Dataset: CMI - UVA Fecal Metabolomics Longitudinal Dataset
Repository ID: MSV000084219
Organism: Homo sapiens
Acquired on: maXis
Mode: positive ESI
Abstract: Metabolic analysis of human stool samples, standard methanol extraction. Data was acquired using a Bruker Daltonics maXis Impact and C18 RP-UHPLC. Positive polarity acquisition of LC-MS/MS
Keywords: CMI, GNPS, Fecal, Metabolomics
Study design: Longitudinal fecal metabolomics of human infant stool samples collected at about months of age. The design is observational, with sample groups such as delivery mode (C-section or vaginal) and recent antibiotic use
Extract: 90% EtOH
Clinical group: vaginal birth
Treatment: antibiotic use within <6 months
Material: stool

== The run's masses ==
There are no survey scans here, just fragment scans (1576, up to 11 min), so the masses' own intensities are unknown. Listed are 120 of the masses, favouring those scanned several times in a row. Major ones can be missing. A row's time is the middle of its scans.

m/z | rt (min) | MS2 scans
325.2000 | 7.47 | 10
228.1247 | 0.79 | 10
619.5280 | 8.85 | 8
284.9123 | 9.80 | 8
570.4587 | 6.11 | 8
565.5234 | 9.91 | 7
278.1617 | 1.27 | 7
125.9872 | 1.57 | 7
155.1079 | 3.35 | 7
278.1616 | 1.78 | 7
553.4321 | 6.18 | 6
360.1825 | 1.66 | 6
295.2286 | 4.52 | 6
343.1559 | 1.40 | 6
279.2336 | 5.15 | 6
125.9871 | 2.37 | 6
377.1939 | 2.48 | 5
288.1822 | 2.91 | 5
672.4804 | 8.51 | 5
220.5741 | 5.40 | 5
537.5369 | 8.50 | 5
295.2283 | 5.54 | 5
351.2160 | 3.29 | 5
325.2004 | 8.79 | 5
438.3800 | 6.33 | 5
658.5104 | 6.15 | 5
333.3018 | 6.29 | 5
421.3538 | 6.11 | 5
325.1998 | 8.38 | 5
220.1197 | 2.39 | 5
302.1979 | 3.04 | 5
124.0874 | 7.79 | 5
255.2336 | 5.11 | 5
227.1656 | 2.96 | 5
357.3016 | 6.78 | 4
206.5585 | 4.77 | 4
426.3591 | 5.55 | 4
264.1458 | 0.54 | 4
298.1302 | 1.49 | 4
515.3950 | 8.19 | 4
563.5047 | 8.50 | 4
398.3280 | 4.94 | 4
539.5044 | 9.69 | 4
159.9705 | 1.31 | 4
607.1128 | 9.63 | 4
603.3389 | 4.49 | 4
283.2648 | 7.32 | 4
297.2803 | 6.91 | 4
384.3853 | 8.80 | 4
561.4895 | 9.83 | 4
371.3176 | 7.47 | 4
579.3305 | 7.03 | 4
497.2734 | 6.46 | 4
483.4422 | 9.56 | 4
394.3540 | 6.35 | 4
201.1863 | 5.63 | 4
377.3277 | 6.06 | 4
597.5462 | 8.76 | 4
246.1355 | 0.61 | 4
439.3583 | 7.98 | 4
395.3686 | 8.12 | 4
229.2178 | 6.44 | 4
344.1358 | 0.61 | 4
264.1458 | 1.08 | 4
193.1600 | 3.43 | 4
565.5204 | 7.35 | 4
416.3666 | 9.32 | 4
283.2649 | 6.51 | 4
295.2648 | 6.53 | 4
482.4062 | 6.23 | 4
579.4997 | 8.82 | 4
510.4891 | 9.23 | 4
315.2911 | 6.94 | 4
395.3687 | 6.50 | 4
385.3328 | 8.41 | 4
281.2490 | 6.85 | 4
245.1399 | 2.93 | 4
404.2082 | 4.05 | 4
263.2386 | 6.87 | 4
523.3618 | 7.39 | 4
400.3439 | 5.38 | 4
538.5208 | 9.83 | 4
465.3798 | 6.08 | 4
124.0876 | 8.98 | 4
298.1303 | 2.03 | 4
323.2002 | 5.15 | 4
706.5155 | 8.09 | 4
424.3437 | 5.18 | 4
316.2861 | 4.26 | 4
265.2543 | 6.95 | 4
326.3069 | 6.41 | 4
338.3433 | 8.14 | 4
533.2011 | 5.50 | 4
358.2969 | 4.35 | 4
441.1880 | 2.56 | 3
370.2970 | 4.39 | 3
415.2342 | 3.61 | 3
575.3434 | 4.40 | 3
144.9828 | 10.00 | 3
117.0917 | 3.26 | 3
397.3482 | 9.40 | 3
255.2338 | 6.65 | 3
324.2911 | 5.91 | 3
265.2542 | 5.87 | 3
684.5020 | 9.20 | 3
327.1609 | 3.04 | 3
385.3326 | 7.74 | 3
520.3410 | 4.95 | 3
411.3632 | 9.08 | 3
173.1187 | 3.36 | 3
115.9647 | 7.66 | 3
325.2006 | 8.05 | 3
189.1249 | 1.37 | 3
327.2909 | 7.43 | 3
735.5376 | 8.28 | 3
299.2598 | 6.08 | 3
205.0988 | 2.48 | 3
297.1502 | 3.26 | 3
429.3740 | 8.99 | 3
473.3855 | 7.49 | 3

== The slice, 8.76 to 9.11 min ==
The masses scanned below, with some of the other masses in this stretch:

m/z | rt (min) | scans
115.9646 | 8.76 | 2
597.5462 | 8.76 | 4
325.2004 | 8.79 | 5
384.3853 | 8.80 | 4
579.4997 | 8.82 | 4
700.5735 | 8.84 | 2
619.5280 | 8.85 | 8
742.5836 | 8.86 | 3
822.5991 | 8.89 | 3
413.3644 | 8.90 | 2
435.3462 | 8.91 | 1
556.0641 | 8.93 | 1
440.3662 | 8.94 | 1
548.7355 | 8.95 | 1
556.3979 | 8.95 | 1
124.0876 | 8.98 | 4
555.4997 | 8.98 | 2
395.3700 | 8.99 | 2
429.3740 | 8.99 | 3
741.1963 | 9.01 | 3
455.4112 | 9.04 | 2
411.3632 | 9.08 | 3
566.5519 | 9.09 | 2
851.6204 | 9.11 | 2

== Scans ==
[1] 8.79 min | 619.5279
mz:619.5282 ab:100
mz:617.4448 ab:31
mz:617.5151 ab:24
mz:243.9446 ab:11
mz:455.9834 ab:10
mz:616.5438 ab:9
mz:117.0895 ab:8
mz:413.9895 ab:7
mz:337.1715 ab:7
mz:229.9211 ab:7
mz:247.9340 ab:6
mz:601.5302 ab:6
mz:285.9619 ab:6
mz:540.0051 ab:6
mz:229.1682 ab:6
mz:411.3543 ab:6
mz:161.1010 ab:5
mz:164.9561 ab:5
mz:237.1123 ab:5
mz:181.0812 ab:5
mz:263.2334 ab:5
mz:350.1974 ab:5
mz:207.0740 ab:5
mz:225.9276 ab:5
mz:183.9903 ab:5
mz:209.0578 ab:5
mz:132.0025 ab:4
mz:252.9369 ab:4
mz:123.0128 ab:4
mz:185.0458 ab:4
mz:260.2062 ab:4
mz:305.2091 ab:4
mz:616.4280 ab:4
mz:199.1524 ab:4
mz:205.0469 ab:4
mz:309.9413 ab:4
Best ion formula, uncertain: C37H72NaO5+. This ion alone may not settle the call.

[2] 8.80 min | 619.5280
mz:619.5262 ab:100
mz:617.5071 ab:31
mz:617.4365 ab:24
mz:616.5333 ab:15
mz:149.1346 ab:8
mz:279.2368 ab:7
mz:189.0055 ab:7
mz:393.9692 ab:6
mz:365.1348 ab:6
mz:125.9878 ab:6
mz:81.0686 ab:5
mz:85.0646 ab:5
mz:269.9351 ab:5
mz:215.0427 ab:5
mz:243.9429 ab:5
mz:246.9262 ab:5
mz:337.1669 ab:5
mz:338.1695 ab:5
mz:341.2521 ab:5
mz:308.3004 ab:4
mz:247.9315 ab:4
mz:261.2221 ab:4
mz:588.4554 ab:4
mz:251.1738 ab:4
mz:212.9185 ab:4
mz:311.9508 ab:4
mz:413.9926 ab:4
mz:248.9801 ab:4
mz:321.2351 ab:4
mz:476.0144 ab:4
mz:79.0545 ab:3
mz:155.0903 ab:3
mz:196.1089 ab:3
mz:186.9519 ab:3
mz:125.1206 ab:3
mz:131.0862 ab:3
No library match. No confident formula. Fragments with one fitting formula: 131.0862 C10H11+, 79.0545 C6H7+.

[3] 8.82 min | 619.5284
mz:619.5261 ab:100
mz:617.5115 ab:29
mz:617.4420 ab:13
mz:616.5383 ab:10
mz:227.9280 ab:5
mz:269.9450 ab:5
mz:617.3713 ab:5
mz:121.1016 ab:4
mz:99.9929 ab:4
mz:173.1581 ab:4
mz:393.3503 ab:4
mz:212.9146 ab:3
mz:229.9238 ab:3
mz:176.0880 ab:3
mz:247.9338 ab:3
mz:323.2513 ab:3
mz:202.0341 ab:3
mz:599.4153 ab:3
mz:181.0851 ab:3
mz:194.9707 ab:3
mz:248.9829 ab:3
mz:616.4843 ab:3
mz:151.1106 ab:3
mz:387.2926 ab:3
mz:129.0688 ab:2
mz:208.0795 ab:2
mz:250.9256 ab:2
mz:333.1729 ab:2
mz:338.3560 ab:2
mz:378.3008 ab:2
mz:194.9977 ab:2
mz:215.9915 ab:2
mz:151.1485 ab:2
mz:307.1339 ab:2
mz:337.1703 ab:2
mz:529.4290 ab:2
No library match. No confident formula. Fragments with one fitting formula: 151.1485 C11H19+, 121.1016 C9H13+.

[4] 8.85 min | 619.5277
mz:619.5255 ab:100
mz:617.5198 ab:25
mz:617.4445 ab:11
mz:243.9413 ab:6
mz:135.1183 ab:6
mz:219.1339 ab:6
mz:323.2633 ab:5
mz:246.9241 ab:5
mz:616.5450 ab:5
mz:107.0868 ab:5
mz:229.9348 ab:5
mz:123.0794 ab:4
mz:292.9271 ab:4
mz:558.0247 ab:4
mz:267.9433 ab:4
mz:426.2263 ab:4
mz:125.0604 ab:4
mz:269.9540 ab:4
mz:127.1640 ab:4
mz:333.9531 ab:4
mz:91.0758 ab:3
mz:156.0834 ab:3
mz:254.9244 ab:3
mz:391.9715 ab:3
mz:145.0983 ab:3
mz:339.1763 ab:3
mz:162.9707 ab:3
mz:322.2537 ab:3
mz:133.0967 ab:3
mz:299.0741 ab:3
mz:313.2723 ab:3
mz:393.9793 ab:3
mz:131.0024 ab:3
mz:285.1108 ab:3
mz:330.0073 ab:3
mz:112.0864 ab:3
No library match. No confident formula. Fragments with one fitting formula: 145.0983 C6H13N2O2+, 135.1183 C10H15+, 125.0604 C7H9O2+, 107.0868 C8H11+, 91.0758 C4H11O2+.

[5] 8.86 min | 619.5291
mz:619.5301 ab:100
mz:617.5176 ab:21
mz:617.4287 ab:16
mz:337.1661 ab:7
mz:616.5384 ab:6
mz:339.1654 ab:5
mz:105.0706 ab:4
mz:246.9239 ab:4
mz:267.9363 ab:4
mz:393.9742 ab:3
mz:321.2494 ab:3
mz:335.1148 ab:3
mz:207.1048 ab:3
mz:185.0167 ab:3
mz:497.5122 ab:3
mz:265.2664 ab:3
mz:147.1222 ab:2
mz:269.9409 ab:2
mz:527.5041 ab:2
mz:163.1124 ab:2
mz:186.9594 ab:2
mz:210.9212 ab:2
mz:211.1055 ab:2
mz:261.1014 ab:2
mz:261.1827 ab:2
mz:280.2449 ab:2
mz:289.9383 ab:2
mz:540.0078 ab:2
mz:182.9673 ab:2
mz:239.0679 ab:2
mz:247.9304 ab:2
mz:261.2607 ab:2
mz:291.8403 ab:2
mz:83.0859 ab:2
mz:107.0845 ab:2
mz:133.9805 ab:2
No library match. No confident formula. Fragments with one fitting formula: 105.0706 C8H9+, 83.0859 C6H11+.

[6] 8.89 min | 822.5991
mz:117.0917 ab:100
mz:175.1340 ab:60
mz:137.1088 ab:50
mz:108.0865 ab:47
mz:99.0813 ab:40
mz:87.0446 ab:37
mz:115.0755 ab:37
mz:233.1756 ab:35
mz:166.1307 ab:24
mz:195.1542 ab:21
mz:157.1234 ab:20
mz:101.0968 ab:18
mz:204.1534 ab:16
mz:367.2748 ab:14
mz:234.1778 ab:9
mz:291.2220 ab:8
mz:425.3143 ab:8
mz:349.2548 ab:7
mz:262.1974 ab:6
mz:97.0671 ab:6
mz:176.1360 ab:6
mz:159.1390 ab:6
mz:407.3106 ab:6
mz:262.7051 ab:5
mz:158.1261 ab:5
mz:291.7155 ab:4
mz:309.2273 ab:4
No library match. No confident formula. Fragments with one fitting formula: 159.1390 C9H19O2+, 157.1234 C9H17O2+, 137.1088 C8H13N2+, 117.0917 C6H13O2+, 101.0968 C6H13O+, 99.0813 C6H11O+, 87.0446 C4H7O2+.

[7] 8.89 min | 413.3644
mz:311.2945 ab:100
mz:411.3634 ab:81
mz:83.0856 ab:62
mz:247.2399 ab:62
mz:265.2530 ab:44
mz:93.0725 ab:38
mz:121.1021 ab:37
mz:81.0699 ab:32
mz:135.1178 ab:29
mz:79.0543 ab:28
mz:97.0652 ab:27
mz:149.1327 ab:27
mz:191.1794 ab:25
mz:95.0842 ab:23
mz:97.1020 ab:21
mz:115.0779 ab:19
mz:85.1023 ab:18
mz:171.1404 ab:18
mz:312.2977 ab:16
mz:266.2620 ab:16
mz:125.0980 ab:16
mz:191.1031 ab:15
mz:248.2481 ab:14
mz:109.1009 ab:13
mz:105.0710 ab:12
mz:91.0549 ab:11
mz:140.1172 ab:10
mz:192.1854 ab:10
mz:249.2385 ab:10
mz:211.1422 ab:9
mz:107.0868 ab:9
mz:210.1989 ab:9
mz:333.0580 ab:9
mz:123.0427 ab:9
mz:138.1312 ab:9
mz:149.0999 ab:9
Best ion formula, uncertain: C25H49O4+.

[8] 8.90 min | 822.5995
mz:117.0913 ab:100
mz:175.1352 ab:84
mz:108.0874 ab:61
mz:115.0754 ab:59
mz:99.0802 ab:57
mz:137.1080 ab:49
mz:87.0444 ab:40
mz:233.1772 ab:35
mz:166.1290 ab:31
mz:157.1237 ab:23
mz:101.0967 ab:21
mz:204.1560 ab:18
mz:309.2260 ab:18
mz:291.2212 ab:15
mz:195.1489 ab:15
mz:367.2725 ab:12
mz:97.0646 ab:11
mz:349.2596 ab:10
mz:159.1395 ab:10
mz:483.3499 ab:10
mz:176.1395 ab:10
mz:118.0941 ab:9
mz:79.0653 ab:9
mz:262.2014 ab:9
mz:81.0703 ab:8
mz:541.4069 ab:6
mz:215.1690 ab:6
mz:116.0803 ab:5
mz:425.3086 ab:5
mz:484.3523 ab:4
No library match. No confident formula. Fragments with one fitting formula: 159.1395 C9H19O2+, 157.1237 C9H17O2+, 137.1080 C8H13N2+, 101.0967 C6H13O+, 87.0444 C4H7O2+, 81.0703 C6H9+.

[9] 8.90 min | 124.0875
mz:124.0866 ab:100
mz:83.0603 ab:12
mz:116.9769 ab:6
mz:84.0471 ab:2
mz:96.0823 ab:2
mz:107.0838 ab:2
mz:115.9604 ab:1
Best ion formula, uncertain: C6H10N3+.

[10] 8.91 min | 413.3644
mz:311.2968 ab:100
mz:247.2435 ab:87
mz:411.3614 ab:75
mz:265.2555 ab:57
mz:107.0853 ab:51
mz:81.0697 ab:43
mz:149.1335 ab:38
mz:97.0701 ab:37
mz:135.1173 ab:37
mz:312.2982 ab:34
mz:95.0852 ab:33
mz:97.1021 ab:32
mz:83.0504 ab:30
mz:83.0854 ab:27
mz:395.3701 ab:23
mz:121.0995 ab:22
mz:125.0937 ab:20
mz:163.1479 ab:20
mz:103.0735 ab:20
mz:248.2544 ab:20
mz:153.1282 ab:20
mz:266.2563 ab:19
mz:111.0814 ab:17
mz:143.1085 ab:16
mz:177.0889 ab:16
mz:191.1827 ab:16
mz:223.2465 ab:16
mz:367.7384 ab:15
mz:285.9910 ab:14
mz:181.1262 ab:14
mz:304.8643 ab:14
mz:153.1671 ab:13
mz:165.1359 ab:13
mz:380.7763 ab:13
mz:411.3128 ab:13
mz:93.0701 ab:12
A weak lead: MG 22:1, C25H48O4, [M+H]+. Much of the strong signal is not assigned to this ion.

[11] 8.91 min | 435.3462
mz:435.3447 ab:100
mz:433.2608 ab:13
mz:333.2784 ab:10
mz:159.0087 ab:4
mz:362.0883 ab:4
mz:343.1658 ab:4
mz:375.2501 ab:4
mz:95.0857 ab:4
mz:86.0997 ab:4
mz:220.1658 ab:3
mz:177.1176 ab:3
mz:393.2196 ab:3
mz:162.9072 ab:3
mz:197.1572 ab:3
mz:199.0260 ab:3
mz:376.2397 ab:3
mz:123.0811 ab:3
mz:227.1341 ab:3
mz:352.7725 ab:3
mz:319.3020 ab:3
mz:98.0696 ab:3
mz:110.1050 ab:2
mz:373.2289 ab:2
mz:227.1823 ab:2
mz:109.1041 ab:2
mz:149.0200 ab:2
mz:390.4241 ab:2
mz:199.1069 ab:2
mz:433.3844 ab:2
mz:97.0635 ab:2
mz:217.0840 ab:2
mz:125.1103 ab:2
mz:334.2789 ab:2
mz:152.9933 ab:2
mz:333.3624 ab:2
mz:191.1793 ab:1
Comes out with scan 10, and the two masses fit one molecule, C25H48O4, as [M+H]+ there and [M+Na]+ here. So this ion is probably C25H48NaO4+.

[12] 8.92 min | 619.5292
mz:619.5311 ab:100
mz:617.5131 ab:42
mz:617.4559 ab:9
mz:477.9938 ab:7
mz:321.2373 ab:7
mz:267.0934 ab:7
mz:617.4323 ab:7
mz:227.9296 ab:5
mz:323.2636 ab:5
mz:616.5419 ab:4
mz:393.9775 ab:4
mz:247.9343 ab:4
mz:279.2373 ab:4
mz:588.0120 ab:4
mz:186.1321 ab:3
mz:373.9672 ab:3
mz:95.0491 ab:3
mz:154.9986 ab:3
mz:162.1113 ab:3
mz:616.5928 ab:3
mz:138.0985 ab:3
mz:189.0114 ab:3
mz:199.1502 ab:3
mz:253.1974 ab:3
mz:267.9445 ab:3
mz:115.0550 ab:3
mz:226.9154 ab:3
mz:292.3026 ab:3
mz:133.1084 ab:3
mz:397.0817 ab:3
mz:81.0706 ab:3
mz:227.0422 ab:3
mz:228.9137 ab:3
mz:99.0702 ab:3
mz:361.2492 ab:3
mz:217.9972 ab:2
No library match. No confident formula. Fragments with one fitting formula: 115.0550 C9H7+, 81.0706 C6H9+.

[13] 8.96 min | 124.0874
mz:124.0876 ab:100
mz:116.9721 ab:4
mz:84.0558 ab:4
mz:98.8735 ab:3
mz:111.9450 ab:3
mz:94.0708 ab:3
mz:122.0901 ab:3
Best ion formula, uncertain: C6H10N3+.

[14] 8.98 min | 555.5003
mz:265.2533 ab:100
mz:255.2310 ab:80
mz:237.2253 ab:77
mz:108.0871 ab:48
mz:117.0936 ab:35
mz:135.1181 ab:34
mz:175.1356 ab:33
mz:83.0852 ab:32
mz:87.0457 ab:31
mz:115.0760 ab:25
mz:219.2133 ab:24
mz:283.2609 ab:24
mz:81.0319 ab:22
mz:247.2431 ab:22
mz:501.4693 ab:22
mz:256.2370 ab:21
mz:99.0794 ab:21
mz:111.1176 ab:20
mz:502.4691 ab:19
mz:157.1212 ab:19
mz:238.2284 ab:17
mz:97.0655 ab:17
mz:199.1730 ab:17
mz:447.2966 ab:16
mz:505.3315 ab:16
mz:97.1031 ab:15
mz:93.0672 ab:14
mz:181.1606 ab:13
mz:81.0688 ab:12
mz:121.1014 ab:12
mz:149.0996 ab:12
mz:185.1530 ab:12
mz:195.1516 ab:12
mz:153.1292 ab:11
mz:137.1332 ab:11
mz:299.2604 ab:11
Best ion formula, uncertain: C34H67O5+. This scan alone may not settle the call.

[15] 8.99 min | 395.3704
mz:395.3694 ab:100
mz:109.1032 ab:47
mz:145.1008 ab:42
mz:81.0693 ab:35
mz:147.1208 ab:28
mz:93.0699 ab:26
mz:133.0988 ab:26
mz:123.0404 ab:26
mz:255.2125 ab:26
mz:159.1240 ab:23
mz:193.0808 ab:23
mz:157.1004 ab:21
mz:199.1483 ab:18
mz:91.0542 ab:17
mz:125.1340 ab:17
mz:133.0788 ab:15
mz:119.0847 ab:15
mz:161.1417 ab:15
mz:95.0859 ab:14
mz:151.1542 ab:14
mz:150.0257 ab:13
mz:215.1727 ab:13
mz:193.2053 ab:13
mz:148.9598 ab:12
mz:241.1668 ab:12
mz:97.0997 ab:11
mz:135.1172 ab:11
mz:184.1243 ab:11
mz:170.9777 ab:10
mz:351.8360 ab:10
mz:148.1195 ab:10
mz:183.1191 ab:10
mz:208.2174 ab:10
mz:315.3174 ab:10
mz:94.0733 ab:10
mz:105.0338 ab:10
Best ion formula, uncertain: C29H47+. This scan alone may not settle the call.

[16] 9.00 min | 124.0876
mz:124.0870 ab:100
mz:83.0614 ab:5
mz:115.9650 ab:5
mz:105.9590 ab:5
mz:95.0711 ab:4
Best ion formula, uncertain: C6H10N3+.

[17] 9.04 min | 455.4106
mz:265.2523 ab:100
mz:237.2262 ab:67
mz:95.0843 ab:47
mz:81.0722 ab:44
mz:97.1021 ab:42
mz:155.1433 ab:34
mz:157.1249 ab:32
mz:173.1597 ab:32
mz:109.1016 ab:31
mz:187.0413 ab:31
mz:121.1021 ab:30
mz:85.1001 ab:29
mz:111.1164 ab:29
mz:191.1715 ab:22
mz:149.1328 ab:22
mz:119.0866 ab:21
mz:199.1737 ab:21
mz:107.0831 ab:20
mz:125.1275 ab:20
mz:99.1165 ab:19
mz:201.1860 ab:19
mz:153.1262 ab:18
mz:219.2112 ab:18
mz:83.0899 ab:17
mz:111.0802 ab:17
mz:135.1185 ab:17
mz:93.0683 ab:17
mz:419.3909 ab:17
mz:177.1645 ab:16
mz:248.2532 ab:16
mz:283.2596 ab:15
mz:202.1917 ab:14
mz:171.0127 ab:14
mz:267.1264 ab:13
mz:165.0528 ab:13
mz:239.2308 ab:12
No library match. No confident formula. Neutral losses: 2 H2O to 419.3909. Fragments with one fitting formula: 149.1328 C11H17+, 121.1021 C9H13+, 119.0866 C9H11+, 109.1016 C8H13+, 97.1021 C7H13+.

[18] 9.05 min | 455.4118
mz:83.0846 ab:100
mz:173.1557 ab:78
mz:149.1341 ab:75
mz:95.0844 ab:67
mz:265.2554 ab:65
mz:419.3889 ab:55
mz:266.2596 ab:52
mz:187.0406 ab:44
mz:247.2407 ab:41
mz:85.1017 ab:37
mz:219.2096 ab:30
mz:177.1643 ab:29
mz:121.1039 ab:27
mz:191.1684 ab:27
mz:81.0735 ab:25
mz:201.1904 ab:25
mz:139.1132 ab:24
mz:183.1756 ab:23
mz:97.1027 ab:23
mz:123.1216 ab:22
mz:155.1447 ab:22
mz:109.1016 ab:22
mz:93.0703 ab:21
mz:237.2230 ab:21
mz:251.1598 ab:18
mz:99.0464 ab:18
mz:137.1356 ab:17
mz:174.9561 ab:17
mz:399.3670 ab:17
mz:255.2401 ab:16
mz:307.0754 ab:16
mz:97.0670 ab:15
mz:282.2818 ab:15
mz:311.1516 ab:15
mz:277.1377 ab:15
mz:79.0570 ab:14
Best ion formula, uncertain: C28H55O4+.

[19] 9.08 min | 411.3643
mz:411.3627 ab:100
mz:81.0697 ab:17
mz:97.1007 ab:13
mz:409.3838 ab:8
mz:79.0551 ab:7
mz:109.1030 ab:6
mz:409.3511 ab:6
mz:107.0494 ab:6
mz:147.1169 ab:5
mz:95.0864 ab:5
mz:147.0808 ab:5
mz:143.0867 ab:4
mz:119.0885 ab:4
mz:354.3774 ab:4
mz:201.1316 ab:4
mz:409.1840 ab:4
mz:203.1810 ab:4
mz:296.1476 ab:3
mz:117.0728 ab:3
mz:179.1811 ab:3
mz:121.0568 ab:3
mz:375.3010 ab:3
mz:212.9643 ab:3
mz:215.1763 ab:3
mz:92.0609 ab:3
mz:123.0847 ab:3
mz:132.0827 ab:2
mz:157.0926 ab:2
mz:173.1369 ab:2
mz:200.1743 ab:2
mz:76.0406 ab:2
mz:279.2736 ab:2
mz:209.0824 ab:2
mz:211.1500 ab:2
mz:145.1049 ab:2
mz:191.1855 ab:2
Best ion formula, uncertain: C29H47O+.

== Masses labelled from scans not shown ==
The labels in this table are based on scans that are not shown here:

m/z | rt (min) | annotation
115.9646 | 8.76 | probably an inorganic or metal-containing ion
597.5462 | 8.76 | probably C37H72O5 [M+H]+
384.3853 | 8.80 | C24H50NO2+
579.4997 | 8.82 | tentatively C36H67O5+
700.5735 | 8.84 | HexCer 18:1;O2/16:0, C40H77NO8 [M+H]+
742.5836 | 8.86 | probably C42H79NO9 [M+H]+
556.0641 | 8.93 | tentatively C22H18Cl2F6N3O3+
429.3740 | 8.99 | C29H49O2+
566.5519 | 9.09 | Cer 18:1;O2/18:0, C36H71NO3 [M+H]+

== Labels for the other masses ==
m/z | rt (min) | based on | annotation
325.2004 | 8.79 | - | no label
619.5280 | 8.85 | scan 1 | tentatively C37H72NaO5+
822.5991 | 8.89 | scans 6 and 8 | no label
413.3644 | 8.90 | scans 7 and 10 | tentatively MG 22:1, C25H48O4 [M+H]+ (the spectrum may be mixed)
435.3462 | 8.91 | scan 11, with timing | probably [M+Na]+ of the molecule that gives 413.3644 (tentatively MG 22:1)
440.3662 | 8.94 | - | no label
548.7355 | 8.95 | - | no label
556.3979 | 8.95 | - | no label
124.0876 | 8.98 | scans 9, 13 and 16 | tentatively C6H10N3+
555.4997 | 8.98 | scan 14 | tentatively C34H67O5+
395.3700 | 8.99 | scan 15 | tentatively C29H47+
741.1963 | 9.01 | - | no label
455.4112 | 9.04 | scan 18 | tentatively C28H55O4+
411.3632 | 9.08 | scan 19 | tentatively C29H47O+
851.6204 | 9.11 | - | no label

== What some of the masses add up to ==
- At 8.90 min, 2 masses probably come from one molecule, tentatively MG 22:1 (C25H48O4): 413.3644 [M+H]+ and 435.3462 [M+Na]+.